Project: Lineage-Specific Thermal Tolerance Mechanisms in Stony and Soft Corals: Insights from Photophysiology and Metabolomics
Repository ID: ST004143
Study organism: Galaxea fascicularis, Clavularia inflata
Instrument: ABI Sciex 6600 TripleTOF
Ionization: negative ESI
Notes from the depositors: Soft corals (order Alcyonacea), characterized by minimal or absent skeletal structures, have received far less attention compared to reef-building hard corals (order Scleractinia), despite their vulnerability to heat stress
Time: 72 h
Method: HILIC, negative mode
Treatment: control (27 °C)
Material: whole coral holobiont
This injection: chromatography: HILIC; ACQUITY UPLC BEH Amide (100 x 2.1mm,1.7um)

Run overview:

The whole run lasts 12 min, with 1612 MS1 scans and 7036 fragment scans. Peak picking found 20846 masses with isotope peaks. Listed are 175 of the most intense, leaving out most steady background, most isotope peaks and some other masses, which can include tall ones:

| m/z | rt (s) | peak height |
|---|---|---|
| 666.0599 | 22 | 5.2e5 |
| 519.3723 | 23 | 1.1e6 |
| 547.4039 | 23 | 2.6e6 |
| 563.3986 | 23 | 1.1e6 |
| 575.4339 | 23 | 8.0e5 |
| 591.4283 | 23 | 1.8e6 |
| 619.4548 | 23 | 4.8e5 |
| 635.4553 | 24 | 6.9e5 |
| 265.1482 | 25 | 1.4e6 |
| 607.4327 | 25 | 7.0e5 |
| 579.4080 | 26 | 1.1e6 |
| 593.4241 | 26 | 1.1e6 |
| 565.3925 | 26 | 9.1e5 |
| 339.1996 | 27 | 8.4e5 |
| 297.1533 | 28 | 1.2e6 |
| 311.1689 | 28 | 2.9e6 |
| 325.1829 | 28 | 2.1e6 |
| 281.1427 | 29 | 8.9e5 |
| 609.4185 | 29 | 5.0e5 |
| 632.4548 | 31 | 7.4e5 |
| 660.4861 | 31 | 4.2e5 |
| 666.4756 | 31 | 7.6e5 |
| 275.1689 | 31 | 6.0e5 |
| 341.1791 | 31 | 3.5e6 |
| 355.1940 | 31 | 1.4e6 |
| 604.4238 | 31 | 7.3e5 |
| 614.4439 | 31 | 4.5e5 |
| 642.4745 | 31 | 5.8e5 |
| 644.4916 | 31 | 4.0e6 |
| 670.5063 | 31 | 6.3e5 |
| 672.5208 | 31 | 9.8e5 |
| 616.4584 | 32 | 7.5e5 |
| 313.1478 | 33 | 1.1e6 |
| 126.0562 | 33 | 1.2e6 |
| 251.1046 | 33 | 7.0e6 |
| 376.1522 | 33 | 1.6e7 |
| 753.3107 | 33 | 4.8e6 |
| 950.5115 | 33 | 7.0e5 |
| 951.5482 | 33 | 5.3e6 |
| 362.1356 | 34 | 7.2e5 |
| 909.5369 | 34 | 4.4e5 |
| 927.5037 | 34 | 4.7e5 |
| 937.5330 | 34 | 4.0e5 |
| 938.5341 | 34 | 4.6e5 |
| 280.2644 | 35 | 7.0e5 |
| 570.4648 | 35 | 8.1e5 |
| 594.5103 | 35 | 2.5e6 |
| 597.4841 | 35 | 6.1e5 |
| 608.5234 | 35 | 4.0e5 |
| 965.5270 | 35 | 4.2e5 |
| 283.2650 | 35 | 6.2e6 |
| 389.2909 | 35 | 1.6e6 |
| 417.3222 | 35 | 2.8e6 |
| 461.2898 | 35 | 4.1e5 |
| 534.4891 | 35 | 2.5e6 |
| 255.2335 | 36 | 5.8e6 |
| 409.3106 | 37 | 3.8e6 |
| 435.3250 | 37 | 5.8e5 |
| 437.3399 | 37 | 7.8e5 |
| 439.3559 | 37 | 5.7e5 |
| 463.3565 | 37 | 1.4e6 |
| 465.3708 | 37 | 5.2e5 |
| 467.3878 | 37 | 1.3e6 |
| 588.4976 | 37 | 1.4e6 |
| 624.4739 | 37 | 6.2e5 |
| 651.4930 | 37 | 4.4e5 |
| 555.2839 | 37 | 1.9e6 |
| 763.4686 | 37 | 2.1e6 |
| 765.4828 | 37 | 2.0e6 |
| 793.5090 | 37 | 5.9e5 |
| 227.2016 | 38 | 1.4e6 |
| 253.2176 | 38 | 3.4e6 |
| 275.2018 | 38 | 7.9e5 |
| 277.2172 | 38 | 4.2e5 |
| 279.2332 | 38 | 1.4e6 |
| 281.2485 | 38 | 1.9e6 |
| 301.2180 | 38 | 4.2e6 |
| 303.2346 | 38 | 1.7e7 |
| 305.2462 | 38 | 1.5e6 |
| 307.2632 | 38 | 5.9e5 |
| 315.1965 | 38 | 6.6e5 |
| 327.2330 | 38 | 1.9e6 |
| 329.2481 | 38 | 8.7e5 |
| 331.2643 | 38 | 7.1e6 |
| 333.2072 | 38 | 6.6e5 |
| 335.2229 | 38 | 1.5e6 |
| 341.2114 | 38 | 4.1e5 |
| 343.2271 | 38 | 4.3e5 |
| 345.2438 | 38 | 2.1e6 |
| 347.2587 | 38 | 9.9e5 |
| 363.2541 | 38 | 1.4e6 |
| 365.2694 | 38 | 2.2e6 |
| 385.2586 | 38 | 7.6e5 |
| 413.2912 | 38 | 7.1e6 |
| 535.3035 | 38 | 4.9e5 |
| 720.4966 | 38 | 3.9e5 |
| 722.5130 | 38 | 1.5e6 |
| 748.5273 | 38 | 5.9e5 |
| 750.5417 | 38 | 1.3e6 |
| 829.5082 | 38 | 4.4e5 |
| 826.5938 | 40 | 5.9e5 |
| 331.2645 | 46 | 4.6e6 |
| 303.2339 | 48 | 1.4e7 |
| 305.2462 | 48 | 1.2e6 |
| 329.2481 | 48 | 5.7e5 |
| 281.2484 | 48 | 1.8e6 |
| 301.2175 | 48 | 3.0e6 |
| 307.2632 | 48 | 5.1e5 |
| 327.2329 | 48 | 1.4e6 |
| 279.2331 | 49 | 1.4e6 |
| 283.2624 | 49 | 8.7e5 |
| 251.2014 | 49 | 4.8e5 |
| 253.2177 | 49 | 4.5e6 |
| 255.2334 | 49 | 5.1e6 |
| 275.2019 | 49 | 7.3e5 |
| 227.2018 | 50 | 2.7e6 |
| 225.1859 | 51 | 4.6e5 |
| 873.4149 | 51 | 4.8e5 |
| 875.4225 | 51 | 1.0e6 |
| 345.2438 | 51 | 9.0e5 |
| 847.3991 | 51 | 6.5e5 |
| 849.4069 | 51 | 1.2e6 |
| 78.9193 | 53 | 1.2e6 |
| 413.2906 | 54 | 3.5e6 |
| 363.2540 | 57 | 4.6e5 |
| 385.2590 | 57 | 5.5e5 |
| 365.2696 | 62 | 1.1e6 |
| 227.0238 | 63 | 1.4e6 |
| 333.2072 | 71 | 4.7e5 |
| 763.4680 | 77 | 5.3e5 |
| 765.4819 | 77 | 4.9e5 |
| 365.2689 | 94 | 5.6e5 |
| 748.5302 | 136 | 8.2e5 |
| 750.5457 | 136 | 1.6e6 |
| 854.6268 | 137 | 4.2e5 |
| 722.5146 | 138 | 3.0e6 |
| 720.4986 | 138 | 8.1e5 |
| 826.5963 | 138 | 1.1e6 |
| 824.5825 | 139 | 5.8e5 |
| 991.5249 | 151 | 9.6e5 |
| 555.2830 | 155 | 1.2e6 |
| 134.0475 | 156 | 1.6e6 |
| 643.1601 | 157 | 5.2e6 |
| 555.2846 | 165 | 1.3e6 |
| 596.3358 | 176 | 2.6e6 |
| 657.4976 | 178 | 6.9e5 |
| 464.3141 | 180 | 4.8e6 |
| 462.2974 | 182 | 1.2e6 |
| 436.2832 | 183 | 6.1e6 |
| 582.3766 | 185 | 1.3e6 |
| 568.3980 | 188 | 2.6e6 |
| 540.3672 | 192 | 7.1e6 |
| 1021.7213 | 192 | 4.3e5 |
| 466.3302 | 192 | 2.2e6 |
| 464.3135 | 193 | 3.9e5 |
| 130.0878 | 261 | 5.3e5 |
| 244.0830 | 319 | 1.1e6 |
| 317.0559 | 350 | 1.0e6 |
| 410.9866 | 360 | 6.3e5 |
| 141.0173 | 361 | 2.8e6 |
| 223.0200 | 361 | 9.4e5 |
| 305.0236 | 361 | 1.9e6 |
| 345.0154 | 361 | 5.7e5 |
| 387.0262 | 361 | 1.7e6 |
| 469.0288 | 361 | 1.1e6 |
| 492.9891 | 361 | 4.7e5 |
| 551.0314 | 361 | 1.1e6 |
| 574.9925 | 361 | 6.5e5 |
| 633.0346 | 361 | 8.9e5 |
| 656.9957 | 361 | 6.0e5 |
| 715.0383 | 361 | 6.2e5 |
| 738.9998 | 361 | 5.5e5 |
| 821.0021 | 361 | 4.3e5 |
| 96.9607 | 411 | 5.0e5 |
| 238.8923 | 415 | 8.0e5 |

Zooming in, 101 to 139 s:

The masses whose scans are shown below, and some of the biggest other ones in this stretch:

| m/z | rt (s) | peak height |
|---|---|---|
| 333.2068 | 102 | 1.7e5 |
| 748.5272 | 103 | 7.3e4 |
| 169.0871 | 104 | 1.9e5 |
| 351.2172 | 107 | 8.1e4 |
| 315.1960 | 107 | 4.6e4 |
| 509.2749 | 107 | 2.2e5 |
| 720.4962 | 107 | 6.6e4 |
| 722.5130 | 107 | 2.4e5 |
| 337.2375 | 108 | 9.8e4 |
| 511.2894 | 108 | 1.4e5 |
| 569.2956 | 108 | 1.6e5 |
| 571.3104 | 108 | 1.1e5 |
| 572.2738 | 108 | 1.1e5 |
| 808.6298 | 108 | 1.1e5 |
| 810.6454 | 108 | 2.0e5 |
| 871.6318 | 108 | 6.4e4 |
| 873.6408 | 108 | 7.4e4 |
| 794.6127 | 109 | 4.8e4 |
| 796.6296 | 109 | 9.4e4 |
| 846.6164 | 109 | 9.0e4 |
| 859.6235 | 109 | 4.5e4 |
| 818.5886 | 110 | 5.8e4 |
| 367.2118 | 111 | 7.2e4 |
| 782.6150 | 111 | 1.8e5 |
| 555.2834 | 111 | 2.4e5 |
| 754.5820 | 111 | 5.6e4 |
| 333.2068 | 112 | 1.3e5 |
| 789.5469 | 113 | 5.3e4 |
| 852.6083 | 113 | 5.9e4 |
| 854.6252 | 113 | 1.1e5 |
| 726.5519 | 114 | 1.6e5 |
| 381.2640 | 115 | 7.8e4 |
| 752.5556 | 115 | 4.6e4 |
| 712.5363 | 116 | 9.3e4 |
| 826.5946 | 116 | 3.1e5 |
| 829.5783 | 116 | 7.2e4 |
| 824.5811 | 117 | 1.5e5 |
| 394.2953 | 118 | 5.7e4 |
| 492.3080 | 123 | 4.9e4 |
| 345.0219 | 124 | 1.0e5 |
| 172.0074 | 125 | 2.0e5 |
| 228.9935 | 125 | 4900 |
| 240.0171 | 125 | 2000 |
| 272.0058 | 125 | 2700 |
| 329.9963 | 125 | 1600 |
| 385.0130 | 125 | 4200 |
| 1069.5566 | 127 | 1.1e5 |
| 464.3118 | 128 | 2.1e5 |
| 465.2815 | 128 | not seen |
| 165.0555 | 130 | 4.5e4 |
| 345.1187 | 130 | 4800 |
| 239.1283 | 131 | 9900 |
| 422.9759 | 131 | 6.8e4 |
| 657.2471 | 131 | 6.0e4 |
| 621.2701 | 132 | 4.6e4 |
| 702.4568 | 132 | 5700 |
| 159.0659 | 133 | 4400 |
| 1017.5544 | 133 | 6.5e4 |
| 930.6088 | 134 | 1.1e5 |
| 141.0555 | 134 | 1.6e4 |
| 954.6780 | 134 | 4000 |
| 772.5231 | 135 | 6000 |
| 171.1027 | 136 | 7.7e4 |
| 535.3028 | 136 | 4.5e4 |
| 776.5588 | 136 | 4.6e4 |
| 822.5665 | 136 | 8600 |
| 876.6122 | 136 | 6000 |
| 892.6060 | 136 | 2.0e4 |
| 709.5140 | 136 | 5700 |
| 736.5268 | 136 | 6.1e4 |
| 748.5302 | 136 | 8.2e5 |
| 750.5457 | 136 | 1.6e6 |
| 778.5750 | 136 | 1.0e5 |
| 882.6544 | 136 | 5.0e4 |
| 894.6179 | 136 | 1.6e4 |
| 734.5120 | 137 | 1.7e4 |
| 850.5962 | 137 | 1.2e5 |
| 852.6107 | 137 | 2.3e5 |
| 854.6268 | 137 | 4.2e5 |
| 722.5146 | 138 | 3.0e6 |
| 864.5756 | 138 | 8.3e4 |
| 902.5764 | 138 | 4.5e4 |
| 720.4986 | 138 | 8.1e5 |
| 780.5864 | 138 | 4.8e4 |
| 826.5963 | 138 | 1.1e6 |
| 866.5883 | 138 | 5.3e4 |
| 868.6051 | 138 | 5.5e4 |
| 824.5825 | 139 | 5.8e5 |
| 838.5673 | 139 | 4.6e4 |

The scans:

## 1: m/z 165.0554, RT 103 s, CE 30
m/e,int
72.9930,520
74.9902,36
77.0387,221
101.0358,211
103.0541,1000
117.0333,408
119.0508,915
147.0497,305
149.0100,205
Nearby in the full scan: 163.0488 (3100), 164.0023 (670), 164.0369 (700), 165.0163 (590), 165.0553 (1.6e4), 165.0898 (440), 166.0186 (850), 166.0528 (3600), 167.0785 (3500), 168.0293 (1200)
The ion is C9H9O3-. This scan alone may not settle the call.

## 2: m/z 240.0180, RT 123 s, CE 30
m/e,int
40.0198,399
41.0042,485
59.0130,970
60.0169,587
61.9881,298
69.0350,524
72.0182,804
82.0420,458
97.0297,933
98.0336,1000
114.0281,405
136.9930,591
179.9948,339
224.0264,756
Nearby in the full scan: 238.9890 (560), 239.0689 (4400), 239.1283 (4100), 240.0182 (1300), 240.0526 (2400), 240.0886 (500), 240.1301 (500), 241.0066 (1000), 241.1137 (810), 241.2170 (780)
Small ions: 97.0297 C5H5O2-, 69.0350 C4H5O-, 59.0130 C2H3O2-, 40.0198 C2H2N-. The spectrum may be mixed.

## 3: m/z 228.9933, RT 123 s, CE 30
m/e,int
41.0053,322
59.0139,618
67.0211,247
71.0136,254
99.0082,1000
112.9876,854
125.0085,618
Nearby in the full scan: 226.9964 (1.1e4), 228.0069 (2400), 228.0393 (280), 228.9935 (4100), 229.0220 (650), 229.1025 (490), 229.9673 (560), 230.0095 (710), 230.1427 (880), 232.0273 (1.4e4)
Candidate ion formulas, none certain: C5H10O6PS- 0.24. Small ions: 99.0082 C4H3O3-, 71.0136 C3H3O2-, 59.0139 C2H3O2-.

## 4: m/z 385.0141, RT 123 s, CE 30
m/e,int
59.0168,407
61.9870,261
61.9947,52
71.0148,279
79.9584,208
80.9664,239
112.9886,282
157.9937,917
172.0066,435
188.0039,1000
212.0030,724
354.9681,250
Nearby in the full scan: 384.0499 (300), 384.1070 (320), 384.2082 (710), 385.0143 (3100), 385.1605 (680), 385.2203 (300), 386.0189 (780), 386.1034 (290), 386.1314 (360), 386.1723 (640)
Candidate ion formulas, none certain: C9H15N4O7P2S- 0.08.

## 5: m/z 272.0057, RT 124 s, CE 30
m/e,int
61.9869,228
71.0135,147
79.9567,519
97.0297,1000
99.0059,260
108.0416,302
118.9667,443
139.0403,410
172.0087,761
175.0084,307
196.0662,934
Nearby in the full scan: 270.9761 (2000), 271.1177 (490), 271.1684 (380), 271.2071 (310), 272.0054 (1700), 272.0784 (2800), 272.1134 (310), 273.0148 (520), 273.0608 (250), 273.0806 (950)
Small ions: 71.0135 C3H3O2-. The spectrum may be mixed.

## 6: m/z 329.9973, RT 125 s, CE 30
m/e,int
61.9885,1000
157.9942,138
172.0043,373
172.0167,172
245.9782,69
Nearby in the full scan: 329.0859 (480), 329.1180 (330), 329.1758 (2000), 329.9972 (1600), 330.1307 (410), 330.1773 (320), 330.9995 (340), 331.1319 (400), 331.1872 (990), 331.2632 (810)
Candidate ion formulas, none certain: C12H7F2NO6P- 0.22; C13H7ClF2NO5- 0.10.

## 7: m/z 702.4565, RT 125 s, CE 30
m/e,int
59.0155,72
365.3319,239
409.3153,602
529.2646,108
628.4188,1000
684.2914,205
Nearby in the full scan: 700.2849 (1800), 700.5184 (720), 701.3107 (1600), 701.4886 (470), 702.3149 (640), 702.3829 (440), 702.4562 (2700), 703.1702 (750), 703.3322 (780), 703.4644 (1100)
Candidate ion formulas, none certain: C33H69NO12P- 0.64. If C33H69NO12P-: fragment formulas: 628.4188 C30H63NO10P-, 409.3153 C21H45O7-.

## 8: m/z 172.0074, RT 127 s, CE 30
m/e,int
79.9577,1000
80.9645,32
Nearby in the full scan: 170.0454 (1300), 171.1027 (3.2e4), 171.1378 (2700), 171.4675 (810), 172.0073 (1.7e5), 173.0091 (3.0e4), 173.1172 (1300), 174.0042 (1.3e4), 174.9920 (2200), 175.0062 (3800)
Likely formula C6H7NO3S ([M-H]-, ion C6H6NO3S-).
Ranked candidates for C6H7NO3S [M-H]-:
  Metanilic acid, Nc1cccc(S(=O)(=O)O)c1: 0.31
  Sulfanilic acid, Nc1ccc(S(=O)(=O)O)cc1: 0.17
  Aniline-2-sulfonic acid, Nc1ccccc1S(=O)(=O)O: 0.11
  7-azabicyclo[2.2.1]hepta-2,5-diene-2-sulfonic acid, O=S(=O)(O)C1=CC2C=CC1N2: 0.03
  none of these: 0.38

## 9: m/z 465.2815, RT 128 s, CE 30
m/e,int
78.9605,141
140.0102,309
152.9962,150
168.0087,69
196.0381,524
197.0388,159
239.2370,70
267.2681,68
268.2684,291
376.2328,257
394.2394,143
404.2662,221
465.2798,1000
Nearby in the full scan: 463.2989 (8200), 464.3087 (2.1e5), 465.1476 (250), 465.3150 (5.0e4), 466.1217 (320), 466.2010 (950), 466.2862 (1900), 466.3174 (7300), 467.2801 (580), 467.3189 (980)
Tentative composition C22H43NO7P-. The selected precursor is its M+1 isotope peak.

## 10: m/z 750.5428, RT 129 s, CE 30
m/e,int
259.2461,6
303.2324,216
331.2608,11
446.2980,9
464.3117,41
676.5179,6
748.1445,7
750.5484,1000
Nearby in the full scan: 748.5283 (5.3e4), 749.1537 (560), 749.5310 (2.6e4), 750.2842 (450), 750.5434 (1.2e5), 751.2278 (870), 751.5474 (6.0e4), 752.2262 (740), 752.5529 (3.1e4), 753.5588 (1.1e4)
Likely formula C43H78NO7P ([M-H]-, ion C43H77NO7P-).
Annotated peaks:
  303.2324: C20H31O2-
  750.5484: C43H77NO7P- precursor

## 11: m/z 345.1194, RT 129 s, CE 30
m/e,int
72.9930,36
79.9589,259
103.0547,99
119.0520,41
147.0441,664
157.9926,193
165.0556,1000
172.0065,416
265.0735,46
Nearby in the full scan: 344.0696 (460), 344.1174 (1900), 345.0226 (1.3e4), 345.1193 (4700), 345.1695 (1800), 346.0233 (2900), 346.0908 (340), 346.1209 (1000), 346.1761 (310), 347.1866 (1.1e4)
Likely formula C15H22O9 ([M-H]-, ion C15H21O9-). This scan alone may not settle the call. The spectrum may be mixed.
Ranked candidates for C15H22O9 [M-H]-:
  aucubin, OCC1=CC(O)C2C=COC(OC3OC(CO)C(O)C(O)C3O)C12: 0.39
  CC12OC1CC1(O)C=COC(OC3OC(CO)C(O)C(O)C3O)C12: 0.06
  none of these: 0.55
Annotated peaks:
  103.0547: C8H7-
  147.0441: C9H7O2-
  165.0556: C9H9O3-

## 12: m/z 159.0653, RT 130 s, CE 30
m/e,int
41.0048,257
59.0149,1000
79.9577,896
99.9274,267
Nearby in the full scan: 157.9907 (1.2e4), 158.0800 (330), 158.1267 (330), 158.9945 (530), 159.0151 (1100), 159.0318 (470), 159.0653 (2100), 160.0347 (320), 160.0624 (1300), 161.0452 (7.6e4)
The ion is C7H11O4-. This scan alone may not settle the call. Some main peaks are unassigned, so the spectrum may be mixed. The spectrum may be mixed.

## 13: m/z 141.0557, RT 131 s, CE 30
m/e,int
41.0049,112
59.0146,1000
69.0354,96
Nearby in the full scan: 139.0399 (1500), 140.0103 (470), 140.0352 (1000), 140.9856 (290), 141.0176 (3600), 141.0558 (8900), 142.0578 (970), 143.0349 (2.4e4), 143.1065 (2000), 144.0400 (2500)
Likely formula C7H10O3 ([M-H]-, ion C7H9O3-).
Annotated peaks:
  59.0146: C2H3O2-
  69.0354: C4H5O-

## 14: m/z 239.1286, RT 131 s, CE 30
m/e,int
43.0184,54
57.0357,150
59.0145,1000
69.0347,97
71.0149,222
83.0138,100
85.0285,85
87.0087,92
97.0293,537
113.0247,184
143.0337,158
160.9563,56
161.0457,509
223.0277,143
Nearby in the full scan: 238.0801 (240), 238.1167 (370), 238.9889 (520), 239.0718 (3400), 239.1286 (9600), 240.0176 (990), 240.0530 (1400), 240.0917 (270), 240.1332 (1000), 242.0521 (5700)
Small ions: 113.0247 C5H5O3-, 87.0087 C3H3O3-, 83.0138 C4H3O2-, 69.0347 C4H5O-, 59.0145 C2H3O2-, 43.0184 C2H3O-.

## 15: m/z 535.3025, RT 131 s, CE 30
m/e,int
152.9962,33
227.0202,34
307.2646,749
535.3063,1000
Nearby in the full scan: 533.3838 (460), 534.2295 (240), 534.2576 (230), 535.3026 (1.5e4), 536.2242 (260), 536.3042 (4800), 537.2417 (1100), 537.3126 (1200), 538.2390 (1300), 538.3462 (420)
A weak lead: LPG 20:2, C26H49O9P, [M-H]-.
Annotated peaks:
  152.9962: C3H6O5P-
  307.2646: C20H35O2-
  535.3063: C26H48O9P- precursor

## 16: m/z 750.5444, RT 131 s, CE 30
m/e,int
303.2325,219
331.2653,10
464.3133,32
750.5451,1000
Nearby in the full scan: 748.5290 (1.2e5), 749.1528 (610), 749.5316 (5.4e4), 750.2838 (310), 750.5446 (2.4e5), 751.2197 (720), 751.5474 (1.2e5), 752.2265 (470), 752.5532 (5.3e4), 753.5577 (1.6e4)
Lipid PE O-38:5 (C43H78NO7P, [M-H]-); chains and positions are not fixed.
Annotated peaks:
  303.2325: C20H31O2-
  331.2653: C22H35O2-
  464.3133: C23H47NO6P-
  750.5451: C43H77NO7P- precursor

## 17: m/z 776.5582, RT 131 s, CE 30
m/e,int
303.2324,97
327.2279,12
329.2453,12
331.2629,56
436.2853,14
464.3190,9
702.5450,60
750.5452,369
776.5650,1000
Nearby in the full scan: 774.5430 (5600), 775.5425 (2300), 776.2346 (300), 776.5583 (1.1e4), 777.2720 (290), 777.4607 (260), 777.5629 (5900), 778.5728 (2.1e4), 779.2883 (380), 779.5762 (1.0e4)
Tentative composition C45H79NO7P-. This scan alone may not settle the call.
Annotated peaks:
  303.2324: C20H31O2-
  331.2629: C22H35O2-
  750.5452: C43H77NO7P-
  776.5650: C45H79NO7P- precursor

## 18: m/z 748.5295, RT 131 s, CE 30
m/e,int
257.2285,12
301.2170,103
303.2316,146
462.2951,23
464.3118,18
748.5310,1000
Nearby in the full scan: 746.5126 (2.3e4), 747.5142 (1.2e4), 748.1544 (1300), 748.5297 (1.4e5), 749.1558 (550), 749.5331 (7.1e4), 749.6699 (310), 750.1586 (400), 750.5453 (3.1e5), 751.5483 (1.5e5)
Likely formula C43H76NO7P ([M-H]-, ion C43H75NO7P-).
Annotated peaks:
  257.2285: C19H29-
  301.2170: C20H29O2-
  303.2316: C20H31O2-
  748.5310: C43H75NO7P- precursor

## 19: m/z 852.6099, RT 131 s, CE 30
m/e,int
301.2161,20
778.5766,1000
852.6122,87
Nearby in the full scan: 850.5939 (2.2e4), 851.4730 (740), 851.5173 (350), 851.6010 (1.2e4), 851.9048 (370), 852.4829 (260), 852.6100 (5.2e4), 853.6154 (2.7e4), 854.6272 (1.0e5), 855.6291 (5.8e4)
Probably PC O-38:5, C46H84NO7P, as [M+CH3COO]-.
Annotated peaks:
  778.5766: C45H81NO7P-
  852.6122: C48H87NO9P- precursor

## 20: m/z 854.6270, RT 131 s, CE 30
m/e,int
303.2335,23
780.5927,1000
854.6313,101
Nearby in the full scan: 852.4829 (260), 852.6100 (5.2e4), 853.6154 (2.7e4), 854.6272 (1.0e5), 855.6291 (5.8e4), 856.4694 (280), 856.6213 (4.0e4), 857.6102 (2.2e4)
Likely formula C46H86NO7P ([M+CH3COO]-, ion C48H89NO9P-).
Annotated peaks:
  780.5927: C45H83NO7P-
  854.6313: C48H89NO9P- precursor

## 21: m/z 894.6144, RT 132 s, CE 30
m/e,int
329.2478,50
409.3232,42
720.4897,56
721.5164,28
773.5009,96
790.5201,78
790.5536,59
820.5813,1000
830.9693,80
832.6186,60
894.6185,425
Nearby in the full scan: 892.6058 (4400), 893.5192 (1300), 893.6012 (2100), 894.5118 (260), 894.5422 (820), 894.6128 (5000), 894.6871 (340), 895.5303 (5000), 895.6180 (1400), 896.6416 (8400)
Probably PC 40:6, C48H84NO8P, as [M+CH3COO]-. The selected precursor is its M+2 isotope peak.

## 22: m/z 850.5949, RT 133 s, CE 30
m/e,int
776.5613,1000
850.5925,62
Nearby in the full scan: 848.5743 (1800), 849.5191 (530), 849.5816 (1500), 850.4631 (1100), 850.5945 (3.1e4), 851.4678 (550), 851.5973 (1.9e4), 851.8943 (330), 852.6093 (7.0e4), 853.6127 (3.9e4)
Lipid PC O-38:6 (C46H82NO7P, [M+CH3COO]-); chains and positions are not fixed.
Annotated peaks:
  776.5613: C45H79NO7P-
  850.5925: C48H85NO9P- precursor

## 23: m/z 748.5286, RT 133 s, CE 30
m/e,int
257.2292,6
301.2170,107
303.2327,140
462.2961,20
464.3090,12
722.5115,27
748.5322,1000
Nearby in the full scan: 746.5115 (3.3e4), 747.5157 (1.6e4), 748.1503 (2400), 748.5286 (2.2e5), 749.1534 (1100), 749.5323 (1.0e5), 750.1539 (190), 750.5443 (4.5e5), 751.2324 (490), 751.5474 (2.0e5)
Likely formula C43H76NO7P ([M-H]-, ion C43H75NO7P-).
Annotated peaks:
  301.2170: C20H29O2-
  303.2327: C20H31O2-
  722.5115: C41H73NO7P-
  748.5322: C43H75NO7P- precursor

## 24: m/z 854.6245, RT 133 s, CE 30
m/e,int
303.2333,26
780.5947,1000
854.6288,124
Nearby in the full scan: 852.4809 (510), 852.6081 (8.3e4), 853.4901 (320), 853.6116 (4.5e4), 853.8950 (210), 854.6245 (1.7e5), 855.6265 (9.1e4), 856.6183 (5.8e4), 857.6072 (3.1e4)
Likely formula C46H86NO7P ([M+CH3COO]-, ion C48H89NO9P-).
Annotated peaks:
  780.5947: C45H83NO7P-
  854.6288: C48H89NO9P- precursor

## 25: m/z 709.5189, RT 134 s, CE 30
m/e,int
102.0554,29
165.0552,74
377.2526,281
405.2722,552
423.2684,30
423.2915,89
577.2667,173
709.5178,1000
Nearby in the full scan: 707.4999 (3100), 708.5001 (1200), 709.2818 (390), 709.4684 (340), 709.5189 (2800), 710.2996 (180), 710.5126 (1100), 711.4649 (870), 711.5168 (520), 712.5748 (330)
Tentative composition C41H74O7P-.

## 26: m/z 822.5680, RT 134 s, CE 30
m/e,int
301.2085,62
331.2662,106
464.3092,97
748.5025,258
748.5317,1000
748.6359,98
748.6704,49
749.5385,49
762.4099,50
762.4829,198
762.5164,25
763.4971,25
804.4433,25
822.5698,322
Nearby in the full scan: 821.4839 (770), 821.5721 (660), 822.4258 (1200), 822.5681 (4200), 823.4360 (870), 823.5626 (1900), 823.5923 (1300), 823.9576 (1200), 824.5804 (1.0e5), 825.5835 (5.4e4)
Tentative composition C46H81NO9P-. This ion alone may not settle the call.
Annotated peaks:
  748.5025: C43H73O8P-•
  748.5317: C43H75NO7P-
  762.4829: C43H71O9P-•
  822.5698: C46H81NO9P- precursor

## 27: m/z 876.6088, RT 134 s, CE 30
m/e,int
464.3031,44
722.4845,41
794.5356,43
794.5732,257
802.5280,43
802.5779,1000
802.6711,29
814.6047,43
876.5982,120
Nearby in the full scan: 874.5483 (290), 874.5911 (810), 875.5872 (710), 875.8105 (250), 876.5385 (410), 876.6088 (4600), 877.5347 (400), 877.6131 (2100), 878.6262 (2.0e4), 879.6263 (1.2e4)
Tentative composition C48H88NNaO9P-. This ion alone may not settle the call.
Annotated peaks:
  464.3031: C26H42NO6-
  794.5732: C45H81NO8P-

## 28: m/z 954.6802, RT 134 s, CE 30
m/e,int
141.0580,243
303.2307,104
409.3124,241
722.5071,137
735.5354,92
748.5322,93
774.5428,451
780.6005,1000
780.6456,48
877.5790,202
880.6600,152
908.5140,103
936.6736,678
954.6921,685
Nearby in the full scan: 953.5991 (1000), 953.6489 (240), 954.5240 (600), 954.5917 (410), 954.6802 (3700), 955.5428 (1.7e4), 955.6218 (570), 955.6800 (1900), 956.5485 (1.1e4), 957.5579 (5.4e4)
Tentative composition C53H97NO11P-.
Annotated peaks:
  141.0580: C10H7N-•
  409.3124: C28H41O2-
  735.5354: C43H76O7P-
  748.5322: C43H75NO7P-
  774.5428: C42H79O10P-•
  936.6736: C53H95NO10P-

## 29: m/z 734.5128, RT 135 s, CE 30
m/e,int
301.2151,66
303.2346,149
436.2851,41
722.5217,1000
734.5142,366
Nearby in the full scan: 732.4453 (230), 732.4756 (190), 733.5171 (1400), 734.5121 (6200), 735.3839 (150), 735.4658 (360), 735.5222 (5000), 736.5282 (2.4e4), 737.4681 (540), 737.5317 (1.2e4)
The ion is C42H73NO7P-. This scan alone may not settle the call. Some main peaks are unassigned, so the spectrum may be mixed.

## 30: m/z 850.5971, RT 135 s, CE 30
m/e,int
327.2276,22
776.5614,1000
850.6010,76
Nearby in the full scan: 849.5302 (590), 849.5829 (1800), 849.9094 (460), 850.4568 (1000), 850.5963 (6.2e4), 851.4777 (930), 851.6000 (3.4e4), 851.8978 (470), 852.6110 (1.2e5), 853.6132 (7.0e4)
Lipid PC O-38:6 (C46H82NO7P, [M+CH3COO]-); chains and positions are not fixed.
Annotated peaks:
  776.5614: C45H79NO7P-
  850.6010: C48H85NO9P- precursor

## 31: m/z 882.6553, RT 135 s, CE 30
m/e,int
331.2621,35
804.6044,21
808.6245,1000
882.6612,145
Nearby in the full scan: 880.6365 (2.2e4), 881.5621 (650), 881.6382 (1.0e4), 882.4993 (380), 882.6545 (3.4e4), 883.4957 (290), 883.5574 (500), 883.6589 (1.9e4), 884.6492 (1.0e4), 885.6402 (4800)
Likely formula C48H90NO7P ([M+CH3COO]-, ion C50H93NO9P-).
Annotated peaks:
  808.6245: C47H87NO7P-
  882.6612: C50H93NO9P- precursor

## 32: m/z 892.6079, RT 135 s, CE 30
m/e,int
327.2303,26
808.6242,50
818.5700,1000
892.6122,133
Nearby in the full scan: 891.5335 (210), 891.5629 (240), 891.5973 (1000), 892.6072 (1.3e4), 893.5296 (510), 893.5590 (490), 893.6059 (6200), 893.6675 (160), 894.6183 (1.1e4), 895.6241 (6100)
Lipid PC 40:6 (C48H84NO8P, [M+CH3COO]-); chains and positions are not fixed.
Annotated peaks:
  808.6242: C47H87NO7P-
  818.5700: C47H81NO8P-
  892.6122: C50H87NO10P- precursor

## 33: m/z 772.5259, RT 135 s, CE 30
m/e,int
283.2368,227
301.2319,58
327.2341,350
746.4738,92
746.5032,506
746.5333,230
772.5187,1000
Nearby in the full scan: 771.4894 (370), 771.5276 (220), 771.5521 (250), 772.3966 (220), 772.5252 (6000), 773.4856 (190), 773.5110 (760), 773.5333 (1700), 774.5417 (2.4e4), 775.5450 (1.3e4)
The ion is C43H76NNaO7P-. This ion alone may not settle the call.

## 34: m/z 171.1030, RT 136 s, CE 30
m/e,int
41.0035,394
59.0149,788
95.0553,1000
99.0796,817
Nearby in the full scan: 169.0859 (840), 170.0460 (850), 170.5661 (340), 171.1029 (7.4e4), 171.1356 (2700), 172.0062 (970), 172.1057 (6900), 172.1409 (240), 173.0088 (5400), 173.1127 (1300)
The ion is C9H15O3-. This scan alone may not settle the call. Some main peaks are unassigned, so the spectrum may be mixed.

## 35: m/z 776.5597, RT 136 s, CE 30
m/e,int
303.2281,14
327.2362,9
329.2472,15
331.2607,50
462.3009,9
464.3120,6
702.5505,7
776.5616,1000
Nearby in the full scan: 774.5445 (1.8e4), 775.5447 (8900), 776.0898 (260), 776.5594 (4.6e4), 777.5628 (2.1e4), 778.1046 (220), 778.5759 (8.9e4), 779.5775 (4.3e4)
Comes out with scan 22, whose fragments include this mass, so it may be a piece broken off in the ion source. Without that clue: Tentative composition C45H79NO7P-. This scan alone may not settle the call.

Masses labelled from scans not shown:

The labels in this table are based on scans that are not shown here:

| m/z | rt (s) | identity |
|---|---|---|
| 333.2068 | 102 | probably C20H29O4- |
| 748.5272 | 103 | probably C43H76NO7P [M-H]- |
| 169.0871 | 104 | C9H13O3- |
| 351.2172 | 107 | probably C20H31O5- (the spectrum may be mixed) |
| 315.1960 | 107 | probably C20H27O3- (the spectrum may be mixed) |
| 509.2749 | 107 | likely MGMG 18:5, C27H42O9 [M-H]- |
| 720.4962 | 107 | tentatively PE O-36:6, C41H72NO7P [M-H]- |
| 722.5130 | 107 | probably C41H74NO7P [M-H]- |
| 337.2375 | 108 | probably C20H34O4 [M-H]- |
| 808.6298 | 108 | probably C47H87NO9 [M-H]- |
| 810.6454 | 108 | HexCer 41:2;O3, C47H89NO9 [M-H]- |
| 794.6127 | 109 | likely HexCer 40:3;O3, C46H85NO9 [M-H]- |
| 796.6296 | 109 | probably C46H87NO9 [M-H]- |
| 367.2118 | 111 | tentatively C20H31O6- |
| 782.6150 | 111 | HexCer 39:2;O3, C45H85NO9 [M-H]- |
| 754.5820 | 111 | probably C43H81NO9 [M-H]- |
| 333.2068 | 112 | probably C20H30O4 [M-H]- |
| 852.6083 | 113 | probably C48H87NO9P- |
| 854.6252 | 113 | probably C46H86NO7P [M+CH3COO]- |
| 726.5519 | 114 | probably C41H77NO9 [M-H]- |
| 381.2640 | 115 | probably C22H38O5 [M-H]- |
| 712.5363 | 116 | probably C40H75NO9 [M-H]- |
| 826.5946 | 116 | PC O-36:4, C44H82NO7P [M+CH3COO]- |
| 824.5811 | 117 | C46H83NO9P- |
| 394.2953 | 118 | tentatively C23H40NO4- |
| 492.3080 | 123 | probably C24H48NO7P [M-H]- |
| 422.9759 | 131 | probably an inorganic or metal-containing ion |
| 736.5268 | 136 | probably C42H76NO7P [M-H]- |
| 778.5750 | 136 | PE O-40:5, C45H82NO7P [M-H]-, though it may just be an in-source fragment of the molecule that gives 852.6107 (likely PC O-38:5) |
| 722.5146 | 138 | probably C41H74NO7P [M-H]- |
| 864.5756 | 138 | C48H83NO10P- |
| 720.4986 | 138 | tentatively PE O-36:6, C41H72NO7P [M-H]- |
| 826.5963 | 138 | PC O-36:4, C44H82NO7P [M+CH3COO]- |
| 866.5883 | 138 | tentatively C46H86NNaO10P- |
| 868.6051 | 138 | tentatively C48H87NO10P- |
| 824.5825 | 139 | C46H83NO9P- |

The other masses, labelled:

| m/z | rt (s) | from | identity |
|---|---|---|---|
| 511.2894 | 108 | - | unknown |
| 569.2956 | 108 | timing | probably [M+CH3COO]- of the molecule that gives 509.2749 (likely MGMG 18:5) |
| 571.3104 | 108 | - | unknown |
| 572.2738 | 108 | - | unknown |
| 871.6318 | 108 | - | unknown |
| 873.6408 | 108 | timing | probably [M+NO3]- of the molecule that gives 810.6454 (HexCer 41:2;O3) |
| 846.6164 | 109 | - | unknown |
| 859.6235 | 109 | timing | probably [M+NO3]- of the molecule that gives 796.6296 (C46H87NO9) |
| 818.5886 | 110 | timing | probably [M+Cl]- of the molecule that gives 782.6150 (HexCer 39:2;O3) |
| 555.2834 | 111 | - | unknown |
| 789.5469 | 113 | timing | probably [M+NO3]- of the molecule that gives 726.5519 (C41H77NO9) |
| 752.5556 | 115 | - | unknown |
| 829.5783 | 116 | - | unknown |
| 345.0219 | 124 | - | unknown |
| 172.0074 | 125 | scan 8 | probably C6H7NO3S [M-H]- |
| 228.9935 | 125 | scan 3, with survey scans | probably an isotope peak of 226.9959 |
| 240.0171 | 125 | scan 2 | unknown |
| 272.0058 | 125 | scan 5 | unknown |
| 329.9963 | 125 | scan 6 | unknown |
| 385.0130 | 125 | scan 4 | unknown |
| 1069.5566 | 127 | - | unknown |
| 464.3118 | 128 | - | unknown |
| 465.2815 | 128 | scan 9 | perhaps an isotope peak of C22H43NO7P- (not in the survey scan, so doubtful) |
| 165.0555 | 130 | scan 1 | probably C9H9O3- |
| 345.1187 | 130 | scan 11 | probably C15H22O9 [M-H]- (the spectrum may be mixed) |
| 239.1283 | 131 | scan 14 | unknown |
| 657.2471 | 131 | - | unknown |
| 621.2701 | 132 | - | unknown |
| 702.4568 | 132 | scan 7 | unknown |
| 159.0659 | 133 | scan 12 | probably C7H11O4- (the spectrum may be mixed) |
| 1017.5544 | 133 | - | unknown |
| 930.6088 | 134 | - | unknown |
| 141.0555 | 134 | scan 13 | probably C7H10O3 [M-H]- |
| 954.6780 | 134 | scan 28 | tentatively C53H97NO11P- |
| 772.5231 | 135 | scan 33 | probably C43H76NNaO7P- |
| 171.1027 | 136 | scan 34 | probably C9H15O3- (the spectrum may be mixed) |
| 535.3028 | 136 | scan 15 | tentatively LPG 20:2, C26H49O9P [M-H]- |
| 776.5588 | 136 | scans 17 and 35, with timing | C45H79NO7P-, probably an in-source fragment of the molecule that gives 850.5962 (PC O-38:6) |
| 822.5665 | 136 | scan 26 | tentatively C46H81NO9P- |
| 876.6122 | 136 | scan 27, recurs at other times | tentatively C48H88NNaO9P- (perhaps background, or a peak's tail) |
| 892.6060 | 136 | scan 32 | PC 40:6, C48H84NO8P [M+CH3COO]- |
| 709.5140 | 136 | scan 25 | tentatively C41H74O7P- |
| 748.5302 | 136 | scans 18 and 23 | probably C43H76NO7P [M-H]- |
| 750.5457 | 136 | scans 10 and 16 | PE O-38:5, C43H78NO7P [M-H]- |
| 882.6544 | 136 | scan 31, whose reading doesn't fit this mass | unknown |
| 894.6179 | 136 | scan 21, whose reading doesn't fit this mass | unknown |
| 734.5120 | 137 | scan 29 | probably C42H73NO7P- (the spectrum may be mixed) |
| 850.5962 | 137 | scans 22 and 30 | PC O-38:6, C46H82NO7P [M+CH3COO]- |
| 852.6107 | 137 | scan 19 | likely PC O-38:5, C46H84NO7P [M+CH3COO]- |
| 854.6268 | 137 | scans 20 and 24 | probably C46H86NO7P [M+CH3COO]- |
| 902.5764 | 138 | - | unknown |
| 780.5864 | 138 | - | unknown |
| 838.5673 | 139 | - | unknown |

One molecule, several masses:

- At 107 s, 2 masses probably come from one molecule, likely MGMG 18:5 (C27H42O9): 509.2749 [M-H]- and 569.2956 [M+CH3COO]-.
- At 108 s, 2 masses probably come from one molecule, HexCer 41:2;O3 (C47H89NO9): 810.6454 [M-H]- and 873.6408 [M+NO3]-.
- At 109 s, 2 masses probably come from one molecule, C46H87NO9: 796.6296 [M-H]- and 859.6235 [M+NO3]-.
- At 111 s, 2 masses probably come from one molecule, HexCer 39:2;O3 (C45H85NO9): 782.6150 [M-H]- and 818.5886 [M+Cl]-.
- At 114 s, 2 masses probably come from one molecule, C41H77NO9: 726.5519 [M-H]- and 789.5469 [M+NO3]-.
- At 137 s, 2 masses probably come from one molecule, PC O-38:6 (C46H82NO7P): 850.5962 [M+CH3COO]- and 776.5588 fragment.